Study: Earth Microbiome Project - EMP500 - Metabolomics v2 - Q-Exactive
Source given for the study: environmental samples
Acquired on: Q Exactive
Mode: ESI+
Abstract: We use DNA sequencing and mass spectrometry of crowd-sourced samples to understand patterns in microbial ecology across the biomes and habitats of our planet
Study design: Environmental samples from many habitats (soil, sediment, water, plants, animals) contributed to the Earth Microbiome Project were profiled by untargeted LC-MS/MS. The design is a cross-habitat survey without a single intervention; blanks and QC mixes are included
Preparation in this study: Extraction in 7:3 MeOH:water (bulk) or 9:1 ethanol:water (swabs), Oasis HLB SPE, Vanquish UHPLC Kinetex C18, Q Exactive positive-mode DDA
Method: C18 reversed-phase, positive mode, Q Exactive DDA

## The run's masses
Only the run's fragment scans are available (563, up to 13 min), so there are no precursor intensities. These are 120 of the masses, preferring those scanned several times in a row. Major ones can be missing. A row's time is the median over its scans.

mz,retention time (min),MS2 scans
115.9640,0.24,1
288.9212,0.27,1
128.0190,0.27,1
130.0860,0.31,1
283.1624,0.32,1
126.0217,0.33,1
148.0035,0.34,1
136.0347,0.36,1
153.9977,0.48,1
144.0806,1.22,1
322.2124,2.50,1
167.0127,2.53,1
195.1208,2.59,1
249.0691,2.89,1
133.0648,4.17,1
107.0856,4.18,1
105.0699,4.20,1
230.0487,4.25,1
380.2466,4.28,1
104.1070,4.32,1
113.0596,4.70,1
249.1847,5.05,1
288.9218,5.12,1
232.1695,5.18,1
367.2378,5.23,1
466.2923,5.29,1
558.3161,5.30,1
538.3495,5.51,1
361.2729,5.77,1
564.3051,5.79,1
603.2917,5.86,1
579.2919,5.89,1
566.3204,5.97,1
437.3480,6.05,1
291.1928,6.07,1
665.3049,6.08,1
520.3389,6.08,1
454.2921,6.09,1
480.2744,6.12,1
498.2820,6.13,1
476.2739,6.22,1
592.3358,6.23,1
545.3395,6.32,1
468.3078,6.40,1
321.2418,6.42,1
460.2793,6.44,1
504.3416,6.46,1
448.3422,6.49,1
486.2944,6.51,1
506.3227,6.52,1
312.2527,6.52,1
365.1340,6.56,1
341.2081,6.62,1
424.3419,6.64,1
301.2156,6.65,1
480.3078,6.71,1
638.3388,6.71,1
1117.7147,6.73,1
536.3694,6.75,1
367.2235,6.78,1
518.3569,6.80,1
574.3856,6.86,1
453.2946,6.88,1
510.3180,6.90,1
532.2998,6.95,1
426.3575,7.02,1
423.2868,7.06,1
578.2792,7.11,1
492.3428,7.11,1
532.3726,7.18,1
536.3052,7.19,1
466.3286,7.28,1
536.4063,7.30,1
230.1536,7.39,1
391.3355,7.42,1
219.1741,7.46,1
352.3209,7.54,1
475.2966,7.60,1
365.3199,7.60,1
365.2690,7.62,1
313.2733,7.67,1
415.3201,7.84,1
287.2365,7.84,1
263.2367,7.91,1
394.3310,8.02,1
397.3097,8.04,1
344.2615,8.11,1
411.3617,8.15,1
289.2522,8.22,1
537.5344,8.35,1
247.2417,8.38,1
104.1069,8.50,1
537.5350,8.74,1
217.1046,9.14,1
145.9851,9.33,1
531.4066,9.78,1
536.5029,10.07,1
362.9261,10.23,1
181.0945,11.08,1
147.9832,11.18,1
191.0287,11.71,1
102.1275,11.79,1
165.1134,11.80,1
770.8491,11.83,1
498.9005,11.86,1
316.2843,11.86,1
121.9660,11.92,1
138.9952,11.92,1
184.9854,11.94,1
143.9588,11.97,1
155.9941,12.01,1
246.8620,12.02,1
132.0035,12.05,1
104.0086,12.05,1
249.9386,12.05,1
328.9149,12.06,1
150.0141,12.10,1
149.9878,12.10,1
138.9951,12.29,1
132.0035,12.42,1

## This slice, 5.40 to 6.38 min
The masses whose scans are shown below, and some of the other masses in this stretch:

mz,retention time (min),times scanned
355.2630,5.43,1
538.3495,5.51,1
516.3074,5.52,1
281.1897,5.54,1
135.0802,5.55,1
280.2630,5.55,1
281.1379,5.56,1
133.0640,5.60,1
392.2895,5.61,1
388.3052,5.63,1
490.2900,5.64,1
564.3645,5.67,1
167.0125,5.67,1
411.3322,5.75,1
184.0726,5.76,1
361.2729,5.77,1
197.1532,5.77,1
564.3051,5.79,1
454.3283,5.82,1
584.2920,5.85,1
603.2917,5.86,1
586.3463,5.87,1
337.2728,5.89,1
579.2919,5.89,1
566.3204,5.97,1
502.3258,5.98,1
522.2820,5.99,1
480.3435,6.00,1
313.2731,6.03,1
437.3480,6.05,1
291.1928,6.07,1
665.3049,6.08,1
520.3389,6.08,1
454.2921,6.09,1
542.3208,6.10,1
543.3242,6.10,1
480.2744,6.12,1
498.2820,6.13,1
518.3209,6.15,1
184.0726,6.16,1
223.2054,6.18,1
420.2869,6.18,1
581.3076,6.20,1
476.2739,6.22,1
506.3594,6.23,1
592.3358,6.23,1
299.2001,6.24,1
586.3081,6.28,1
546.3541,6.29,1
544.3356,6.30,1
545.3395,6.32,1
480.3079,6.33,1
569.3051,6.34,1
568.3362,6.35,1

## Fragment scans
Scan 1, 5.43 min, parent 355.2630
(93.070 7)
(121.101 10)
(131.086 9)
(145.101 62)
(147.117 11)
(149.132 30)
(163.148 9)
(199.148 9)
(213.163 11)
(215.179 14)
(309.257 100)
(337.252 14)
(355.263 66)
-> Ion formula C24H35O2+; adduct and structure open. Class: Steroids and steroid derivatives.
Assigned peaks: 93.070 = C7H9+; 121.101 = C9H13+; 131.086 = C10H11+; 145.101 = C11H13+; 147.117 = C11H15+; 149.132 = C11H17+; 163.148 = C12H19+; 199.148 = C15H19+; 213.163 = C16H21+; 215.179 = C16H23+; 309.257 = C23H33+ loss of CH2O2; 337.252 = C24H33O+ loss of H2O; 355.263 = precursor

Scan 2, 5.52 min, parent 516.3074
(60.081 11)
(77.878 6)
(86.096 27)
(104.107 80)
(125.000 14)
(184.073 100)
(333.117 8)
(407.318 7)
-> Fragments are those of a lysophosphatidylcholine. Mass fits LPC 18:4, C26H46NO7P, as [M+H]+.
Assigned peaks: 60.081 = C3H10N+; 86.096 = C5H12N+; 104.107 = C5H14NO+; 125.000 = C2H6O4P+; 184.073 = C5H15NO4P+

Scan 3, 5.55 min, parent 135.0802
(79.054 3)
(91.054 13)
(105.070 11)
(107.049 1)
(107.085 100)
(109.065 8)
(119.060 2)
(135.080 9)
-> Ion formula C9H11O+; adduct and structure open. Class: Benzene and substituted derivatives.
Assigned peaks: 91.054 = C7H7+ loss of C2H4O; 105.070 = C8H9+ loss of CH2O; 107.085 = C8H11+ loss of CO; 109.065 = C7H9O+ loss of C2H2; 135.080 = precursor

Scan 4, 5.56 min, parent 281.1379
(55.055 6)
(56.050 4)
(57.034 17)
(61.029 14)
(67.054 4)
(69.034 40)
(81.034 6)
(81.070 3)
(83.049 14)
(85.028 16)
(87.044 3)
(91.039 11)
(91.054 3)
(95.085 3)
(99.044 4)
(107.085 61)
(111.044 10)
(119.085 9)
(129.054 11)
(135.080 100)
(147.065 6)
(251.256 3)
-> Ion formula C15H21O5+; adduct and structure open.
Ranked candidates for C15H22O6 [M+H-H2O]+: 0.27 Cc1ccc(C2OC(CO)C(O)C(C(O)CO)O2)cc1C; 0.09 Cc1ccc(C2OCC(O)C(C(O)C(O)CO)O2)cc1C; 0.07 Cc1ccc(C2OCC(O)C(C(O)C(O)CO)O2)c(C)c1; 0.57 other
Assigned peaks: 55.055 = C4H7+; 57.034 = C3H5O+; 61.029 = C2H5O2+; 69.034 = C4H5O+; 81.034 = C5H5O+; 83.049 = C5H7O+; 85.028 = C4H5O2+; 91.039 = C3H7O3+; 107.085 = C8H11+; 111.044 = C6H7O2+; 119.085 = C9H11+; 129.054 = C6H9O3+; 135.080 = C9H11O+; 147.065 = C6H11O4+

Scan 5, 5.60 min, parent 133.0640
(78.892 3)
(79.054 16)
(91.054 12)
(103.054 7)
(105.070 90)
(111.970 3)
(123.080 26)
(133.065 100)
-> Ion formula C9H9O+; adduct and structure open. Class: Benzene and substituted derivatives.
Assigned peaks: 79.054 = C6H7+ loss of C3H2O; 91.054 = C7H7+ loss of C2H2O; 103.054 = C8H7+ loss of CH2O; 105.070 = C8H9+ loss of CO; 133.065 = precursor

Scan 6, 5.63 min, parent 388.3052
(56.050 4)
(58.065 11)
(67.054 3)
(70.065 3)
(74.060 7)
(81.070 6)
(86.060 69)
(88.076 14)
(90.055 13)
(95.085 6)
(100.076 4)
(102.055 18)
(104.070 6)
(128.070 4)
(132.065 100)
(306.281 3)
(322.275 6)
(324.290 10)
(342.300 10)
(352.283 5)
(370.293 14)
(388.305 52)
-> Ion C21H42NO5+, likely [M+H]+ of C21H41NO5; structure open.
Assigned peaks: 58.065 = C3H8N+; 74.060 = C3H8NO+; 81.070 = C6H9+; 86.060 = C4H8NO+; 88.076 = C4H10NO+; 90.055 = C3H8NO2+; 95.085 = C7H11+; 102.055 = C4H8NO2+; 104.070 = C4H10NO2+; 128.070 = C6H10NO2+; 132.065 = C5H10NO3+; 324.290 = C20H38NO2+ loss of CH2O2 + H2O; 342.300 = C20H40NO3+ loss of CH2O2; 352.283 = C21H38NO3+ loss of 2 H2O; 388.305 = precursor

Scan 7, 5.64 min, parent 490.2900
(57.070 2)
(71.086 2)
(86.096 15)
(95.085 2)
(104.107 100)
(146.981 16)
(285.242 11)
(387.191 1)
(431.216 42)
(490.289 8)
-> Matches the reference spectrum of LPC 14:0: C22H46NO7P, ion [M+Na]+.
Assigned peaks: 86.096 = C5H12N+; 104.107 = C5H14NO+; 146.981 = C2H5NaO4P+; 285.242 = C17H33O3+; 387.191 = C17H33NaO6P+; 431.216 = C19H37NaO7P+ loss of C3H9N; 490.289 = precursor

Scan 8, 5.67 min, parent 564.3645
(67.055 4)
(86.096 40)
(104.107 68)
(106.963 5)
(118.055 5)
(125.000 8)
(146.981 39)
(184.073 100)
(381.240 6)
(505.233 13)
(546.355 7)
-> [M+H]+ of PC 20:1, C28H54NO8P.
Assigned peaks: 67.055 = C5H7+; 86.096 = C5H12N+; 104.107 = C5H14NO+; 125.000 = C2H6O4P+; 184.073 = C5H15NO4P+; 381.240 = C18H38O6P+; 546.355 = C28H53NO7P+ loss of H2O

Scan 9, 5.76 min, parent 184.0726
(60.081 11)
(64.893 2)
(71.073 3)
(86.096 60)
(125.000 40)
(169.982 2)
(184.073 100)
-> Best structure, with high confidence: Phosphocholine, C[N+](C)(C)CCOP(=O)([O-])O (C5H15NO4P, [M]+).
Ranked candidates for C5H14NO4P [M]+: 0.96 Phosphocholine, C[N+](C)(C)CCOP(=O)([O-])O; 0.04 other
Assigned peaks: 60.081 = C3H10N+ protonated trimethylamine; 86.096 = C5H12N+ loss of H3PO4; 125.000 = C2H6O4P+ loss of C3H9N; 184.073 = precursor

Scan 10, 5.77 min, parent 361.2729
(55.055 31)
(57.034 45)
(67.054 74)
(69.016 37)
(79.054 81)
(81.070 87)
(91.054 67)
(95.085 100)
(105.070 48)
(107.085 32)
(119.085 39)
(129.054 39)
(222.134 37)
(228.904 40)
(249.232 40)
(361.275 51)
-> Ion formula C23H37O3+; adduct and structure open.
Assigned peaks: 55.055 = C4H7+; 57.034 = C3H5O+; 67.054 = C5H7+; 79.054 = C6H7+; 81.070 = C6H9+; 91.054 = C7H7+; 95.085 = C7H11+; 105.070 = C8H9+; 107.085 = C8H11+; 119.085 = C9H11+; 129.054 = C6H9O3+; 361.275 = precursor

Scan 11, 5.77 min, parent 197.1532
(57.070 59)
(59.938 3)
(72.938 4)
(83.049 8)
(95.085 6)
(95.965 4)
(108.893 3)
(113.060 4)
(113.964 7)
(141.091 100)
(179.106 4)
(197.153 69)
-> Ion C12H21O2+, likely [M+H]+ of C12H20O2; structure open.
Ranked candidates for C12H20O2 [M+H]+: 0.44 2-tert-butyl-5,5-dimethylcyclohexane-1,3-dione, CC1(C)CC(=O)C(C(C)(C)C)C(=O)C1; 0.06 5,5-dimethyl-3-(2-methylpropoxy)cyclohex-2-en-1-one, CC(C)COC1=CC(=O)CC(C)(C)C1; 0.50 other
Assigned peaks: 57.070 = C4H9+; 83.049 = C5H7O+; 95.085 = C7H11+; 141.091 = C8H13O2+ loss of C4H8; 197.153 = precursor

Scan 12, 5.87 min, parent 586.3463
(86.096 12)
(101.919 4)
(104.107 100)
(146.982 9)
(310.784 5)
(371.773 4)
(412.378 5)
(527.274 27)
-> Ion C28H54NNaO8P+, likely [M+Na]+ of C28H54NO8P; structure open. Class: Glycerophospholipids.
Assigned peaks: 86.096 = C5H12N+; 104.107 = C5H14NO+; 146.982 = C2H5NaO4P+; 412.378 = C25H50NO3+; 527.274 = C25H45NaO8P+ loss of C3H9N

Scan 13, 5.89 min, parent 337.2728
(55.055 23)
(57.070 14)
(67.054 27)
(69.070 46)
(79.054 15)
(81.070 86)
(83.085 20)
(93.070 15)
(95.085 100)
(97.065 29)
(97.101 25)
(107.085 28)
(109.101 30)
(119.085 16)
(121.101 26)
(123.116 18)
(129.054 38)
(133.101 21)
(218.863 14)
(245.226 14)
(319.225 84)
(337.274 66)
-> Ion formula C21H37O3+; adduct and structure open.
Assigned peaks: 55.055 = C4H7+; 57.070 = C4H9+; 67.054 = C5H7+; 69.070 = C5H9+; 79.054 = C6H7+; 81.070 = C6H9+; 83.085 = C6H11+; 93.070 = C7H9+; 95.085 = C7H11+; 97.065 = C6H9O+; 97.101 = C7H13+; 107.085 = C8H11+; 109.101 = C8H13+; 119.085 = C9H11+; 121.101 = C9H13+; 123.116 = C9H15+; 129.054 = C6H9O3+; 133.101 = C10H13+; 245.226 = C18H29+ loss of C3H8O3; 337.274 = precursor

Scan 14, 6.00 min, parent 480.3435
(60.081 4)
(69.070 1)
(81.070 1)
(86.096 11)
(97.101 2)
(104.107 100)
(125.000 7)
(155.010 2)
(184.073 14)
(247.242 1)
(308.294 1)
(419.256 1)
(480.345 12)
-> Ion formula C24H51NO6P+; adduct and structure open.
Assigned peaks: 60.081 = C3H10N+; 86.096 = C5H12N+; 104.107 = C5H14NO+; 125.000 = C2H6O4P+; 184.073 = C5H15NO4P+; 480.345 = precursor

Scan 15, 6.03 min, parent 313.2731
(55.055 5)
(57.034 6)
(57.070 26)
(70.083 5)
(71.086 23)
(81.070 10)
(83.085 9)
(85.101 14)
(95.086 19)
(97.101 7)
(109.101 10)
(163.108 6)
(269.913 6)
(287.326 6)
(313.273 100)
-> Ion formula C19H37O3+; adduct and structure open. Class: Glycerolipids. May be an in-source fragment.
Assigned peaks: 55.055 = C4H7+; 57.034 = C3H5O+; 57.070 = C4H9+; 71.086 = C5H11+; 81.070 = C6H9+; 83.085 = C6H11+; 85.101 = C6H13+; 95.086 = C7H11+; 97.101 = C7H13+; 109.101 = C8H13+; 313.273 = precursor

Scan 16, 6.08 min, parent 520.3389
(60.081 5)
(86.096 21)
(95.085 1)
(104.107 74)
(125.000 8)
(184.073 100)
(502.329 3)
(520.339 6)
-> Lipid: LPC 18:2 (C26H50NO7P, [M+H]+).
Assigned peaks: 60.081 = C3H10N+; 86.096 = C5H12N+; 104.107 = C5H14NO+; 125.000 = C2H6O4P+; 184.073 = C5H15NO4P+; 520.339 = precursor

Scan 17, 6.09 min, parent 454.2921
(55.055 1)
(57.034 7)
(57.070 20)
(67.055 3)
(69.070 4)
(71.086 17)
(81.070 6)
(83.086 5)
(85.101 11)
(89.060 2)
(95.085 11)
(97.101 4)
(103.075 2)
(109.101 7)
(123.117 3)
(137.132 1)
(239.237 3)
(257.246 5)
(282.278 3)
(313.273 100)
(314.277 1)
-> Fragments are those of a lysophosphatidylethanolamine. Mass fits LPE 16:0, C21H44NO7P, as [M+H]+. Branching and the place of the chain on the backbone are not determined.
Assigned peaks: 57.034 = C3H5O+; 57.070 = C4H9+; 71.086 = C5H11+; 81.070 = C6H9+; 83.086 = C6H11+; 85.101 = C6H13+; 95.085 = C7H11+; 109.101 = C8H13+; 257.246 = C16H33O2+; 313.273 = C19H37O3+

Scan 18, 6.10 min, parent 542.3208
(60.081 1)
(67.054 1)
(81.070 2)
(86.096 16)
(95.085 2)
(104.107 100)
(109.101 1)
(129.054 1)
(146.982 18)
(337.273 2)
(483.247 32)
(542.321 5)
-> Elutes with scan 16, and the two masses fit one molecule, C26H50NO7P, as [M+H]+ there and [M+Na]+ here. The ion is then C26H50NNaO7P+.
Assigned peaks: 86.096 = C5H12N+; 104.107 = C5H14NO+; 146.982 = C2H5NaO4P+; 483.247 = C23H41NaO7P+ loss of C3H9N; 542.321 = precursor

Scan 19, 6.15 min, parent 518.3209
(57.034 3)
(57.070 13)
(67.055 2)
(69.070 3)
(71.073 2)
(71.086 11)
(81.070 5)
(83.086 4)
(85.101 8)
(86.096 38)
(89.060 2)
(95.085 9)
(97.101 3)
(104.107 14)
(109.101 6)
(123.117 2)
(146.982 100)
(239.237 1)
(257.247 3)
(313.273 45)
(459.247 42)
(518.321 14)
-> Level 3: C24H50NO7P | [M+Na]+ | LPC 16:0 or isomer. (lysophosphatidylcholine).
Assigned peaks: 57.034 = C3H5O+; 57.070 = C4H9+; 67.055 = C5H7+; 69.070 = C5H9+; 71.086 = C5H11+; 81.070 = C6H9+; 83.086 = C6H11+; 85.101 = C6H13+; 86.096 = C5H12N+; 95.085 = C7H11+; 97.101 = C7H13+; 104.107 = C5H14NO+; 109.101 = C8H13+; 123.117 = C9H15+; 146.982 = C2H5NaO4P+; 313.273 = C19H37O3+; 459.247 = C21H41NaO7P+ loss of C3H9N; 518.321 = precursor

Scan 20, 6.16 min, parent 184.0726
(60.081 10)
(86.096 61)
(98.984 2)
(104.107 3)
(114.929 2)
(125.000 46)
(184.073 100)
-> Ion formula C5H15NO4P+; adduct and structure open.
Assigned peaks: 60.081 = C3H10N+; 86.096 = C5H12N+ loss of H3PO4; 104.107 = C5H14NO+ loss of HPO3; 125.000 = C2H6O4P+ loss of C3H9N; 184.073 = precursor

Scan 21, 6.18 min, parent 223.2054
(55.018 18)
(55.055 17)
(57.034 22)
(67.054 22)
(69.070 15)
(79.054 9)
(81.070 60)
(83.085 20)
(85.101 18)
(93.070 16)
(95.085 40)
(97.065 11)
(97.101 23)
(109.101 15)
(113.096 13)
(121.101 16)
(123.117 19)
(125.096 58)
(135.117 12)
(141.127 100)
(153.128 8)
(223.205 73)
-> Ion C15H27O+, likely [M+H]+ of C15H26O; structure open.
Assigned peaks: 55.018 = C3H3O+; 55.055 = C4H7+; 57.034 = C3H5O+; 67.054 = C5H7+; 69.070 = C5H9+; 79.054 = C6H7+; 81.070 = C6H9+; 83.085 = C6H11+; 85.101 = C6H13+; 93.070 = C7H9+; 95.085 = C7H11+; 97.065 = C6H9O+; 97.101 = C7H13+; 109.101 = C8H13+; 113.096 = C7H13O+; 121.101 = C9H13+; 123.117 = C9H15+; 125.096 = C8H13O+ loss of C7H14; 135.117 = C10H15+ loss of C5H12O; 141.127 = C9H17O+ loss of C6H10; 153.128 = C10H17O+ loss of C5H10; 223.205 = precursor

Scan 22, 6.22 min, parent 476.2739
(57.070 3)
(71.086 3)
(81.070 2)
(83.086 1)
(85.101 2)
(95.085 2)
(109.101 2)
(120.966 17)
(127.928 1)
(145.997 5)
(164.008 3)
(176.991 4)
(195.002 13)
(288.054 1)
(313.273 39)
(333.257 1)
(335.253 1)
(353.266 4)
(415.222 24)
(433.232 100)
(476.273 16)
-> LPE 16:0, C21H44NO7P, [M+Na]+ (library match).
Assigned peaks: 57.070 = C4H9+; 71.086 = C5H11+; 81.070 = C6H9+; 83.086 = C6H11+; 85.101 = C6H13+; 95.085 = C7H11+; 109.101 = C8H13+; 145.997 = C2H6NNaO3P+; 164.008 = C2H8NNaO4P+; 176.991 = C3H7NaO5P+; 195.002 = C3H9NaO6P+; 313.273 = C19H37O3+; 353.266 = C19H38NaO4+; 415.222 = C19H37NaO6P+ loss of C2H7NO; 433.232 = C19H39NaO7P+ loss of C2H5N; 476.273 = precursor

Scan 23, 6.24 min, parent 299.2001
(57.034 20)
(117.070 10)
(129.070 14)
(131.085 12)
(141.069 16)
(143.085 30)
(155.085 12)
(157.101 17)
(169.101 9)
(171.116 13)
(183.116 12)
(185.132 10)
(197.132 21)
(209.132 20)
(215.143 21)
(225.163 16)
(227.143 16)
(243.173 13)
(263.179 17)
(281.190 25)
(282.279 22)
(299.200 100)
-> Ion formula C20H27O2+; adduct and structure open.
Assigned peaks: 57.034 = C3H5O+; 117.070 = C9H9+; 129.070 = C10H9+; 131.085 = C10H11+; 141.069 = C11H9+; 143.085 = C11H11+; 155.085 = C12H11+; 157.101 = C12H13+; 169.101 = C13H13+; 171.116 = C13H15+; 183.116 = C14H15+; 185.132 = C14H17+; 197.132 = C15H17+; 209.132 = C16H17+ loss of C4H10O2; 215.143 = C15H19O+ loss of C5H8O; 225.163 = C17H21+ loss of C3H6O2; 227.143 = C16H19O+ loss of C4H8O; 243.173 = C17H23O+ loss of C3H4O; 263.179 = C20H23+ loss of 2 H2O; 281.190 = C20H25O+ loss of H2O; 299.200 = precursor

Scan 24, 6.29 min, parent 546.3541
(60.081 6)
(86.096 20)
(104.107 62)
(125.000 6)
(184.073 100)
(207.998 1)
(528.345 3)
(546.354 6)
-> LPC 20:3, C28H52NO7P, [M+H]+; lysophosphatidylcholine by its class-specific fragments.
Assigned peaks: 60.081 = C3H10N+; 86.096 = C5H12N+; 104.107 = C5H14NO+; 125.000 = C2H6O4P+; 184.073 = C5H15NO4P+; 546.354 = precursor

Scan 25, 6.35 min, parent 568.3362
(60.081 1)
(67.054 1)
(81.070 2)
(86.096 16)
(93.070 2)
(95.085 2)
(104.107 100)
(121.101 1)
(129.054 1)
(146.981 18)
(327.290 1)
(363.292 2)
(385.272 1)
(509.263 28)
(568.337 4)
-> Elutes with scan 24, and together they fit one molecule, C28H52NO7P, as [M+H]+ there and [M+Na]+ here. Tentatively the lipid LPC 20:3 (C28H52NO7P, [M+Na]+).
Assigned peaks: 86.096 = C5H12N+; 104.107 = C5H14NO+; 146.981 = C2H5NaO4P+; 509.263 = C25H43NaO7P+ loss of C3H9N; 568.337 = precursor

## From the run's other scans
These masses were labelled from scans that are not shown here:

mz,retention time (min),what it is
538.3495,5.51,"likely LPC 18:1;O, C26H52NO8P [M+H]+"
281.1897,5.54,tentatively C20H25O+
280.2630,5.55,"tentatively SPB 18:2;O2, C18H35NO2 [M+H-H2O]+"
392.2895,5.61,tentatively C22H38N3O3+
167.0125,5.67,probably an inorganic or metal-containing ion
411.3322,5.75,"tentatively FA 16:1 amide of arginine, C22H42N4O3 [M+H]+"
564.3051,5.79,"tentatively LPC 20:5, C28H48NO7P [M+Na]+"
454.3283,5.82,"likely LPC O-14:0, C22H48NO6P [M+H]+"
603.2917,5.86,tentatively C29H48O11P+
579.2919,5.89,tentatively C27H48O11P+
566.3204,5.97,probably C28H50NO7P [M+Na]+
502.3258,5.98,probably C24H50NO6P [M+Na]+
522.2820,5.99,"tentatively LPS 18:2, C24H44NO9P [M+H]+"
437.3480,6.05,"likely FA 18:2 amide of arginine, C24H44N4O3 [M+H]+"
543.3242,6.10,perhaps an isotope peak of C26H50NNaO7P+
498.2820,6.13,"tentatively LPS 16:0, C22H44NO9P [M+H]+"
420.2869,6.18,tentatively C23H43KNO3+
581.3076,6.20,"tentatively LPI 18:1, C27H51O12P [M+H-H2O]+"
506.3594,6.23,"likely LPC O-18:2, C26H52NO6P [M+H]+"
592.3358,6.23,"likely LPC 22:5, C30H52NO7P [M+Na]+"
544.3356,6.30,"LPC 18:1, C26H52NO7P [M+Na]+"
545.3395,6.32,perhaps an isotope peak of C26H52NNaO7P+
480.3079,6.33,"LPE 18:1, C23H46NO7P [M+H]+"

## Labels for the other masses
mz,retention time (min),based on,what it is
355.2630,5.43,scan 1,C24H35O2+
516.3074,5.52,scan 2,"LPC 18:4, C26H46NO7P [M+H]+"
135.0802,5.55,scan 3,C9H11O+
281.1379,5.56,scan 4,C15H21O5+
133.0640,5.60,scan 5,C9H9O+
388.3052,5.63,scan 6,probably C21H41NO5 [M+H]+
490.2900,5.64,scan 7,"putatively LPC 14:0, C22H46NO7P [M+Na]+"
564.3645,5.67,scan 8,"PC 20:1, C28H54NO8P [M+H]+"
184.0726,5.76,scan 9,"Phosphocholine, C5H15NO4P [M]+"
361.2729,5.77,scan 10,C23H37O3+
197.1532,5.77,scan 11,probably C12H20O2 [M+H]+
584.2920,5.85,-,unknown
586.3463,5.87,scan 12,probably C28H54NO8P [M+Na]+
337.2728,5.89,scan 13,C21H37O3+
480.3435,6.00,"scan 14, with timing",probably [M+H]+ of the molecule that gives 502.3258 (C24H50NO6P)
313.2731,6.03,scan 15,C19H37O3+
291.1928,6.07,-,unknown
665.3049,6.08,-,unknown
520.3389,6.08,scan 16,"LPC 18:2, C26H50NO7P [M+H]+"
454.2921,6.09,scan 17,"LPE 16:0, C21H44NO7P [M+H]+"
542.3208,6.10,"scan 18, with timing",probably [M+Na]+ of the molecule that gives 520.3389 (LPC 18:2)
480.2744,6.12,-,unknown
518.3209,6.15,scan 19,"tentatively LPC 16:0 or an isomer, C24H50NO7P [M+Na]+"
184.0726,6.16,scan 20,C5H15NO4P+
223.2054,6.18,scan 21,probably C15H26O [M+H]+
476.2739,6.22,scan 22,"putatively LPE 16:0, C21H44NO7P [M+Na]+"
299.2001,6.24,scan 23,C20H27O2+
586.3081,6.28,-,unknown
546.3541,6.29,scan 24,"LPC 20:3, C28H52NO7P [M+H]+"
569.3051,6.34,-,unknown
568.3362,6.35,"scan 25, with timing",probably [M+Na]+ of the molecule that gives 546.3541 (LPC 20:3)

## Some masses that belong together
- At 5.98 min, 2 masses probably come from one molecule, C24H50NO6P: 502.3258 [M+Na]+ and 480.3435 [M+H]+.
- At 6.08 min, 2 masses probably come from one molecule, LPC 18:2 (C26H50NO7P): 520.3389 [M+H]+ and 542.3208 [M+Na]+.
- At 6.29 min, 2 masses probably come from one molecule, LPC 20:3 (C28H52NO7P): 546.3541 [M+H]+ and 568.3362 [M+Na]+.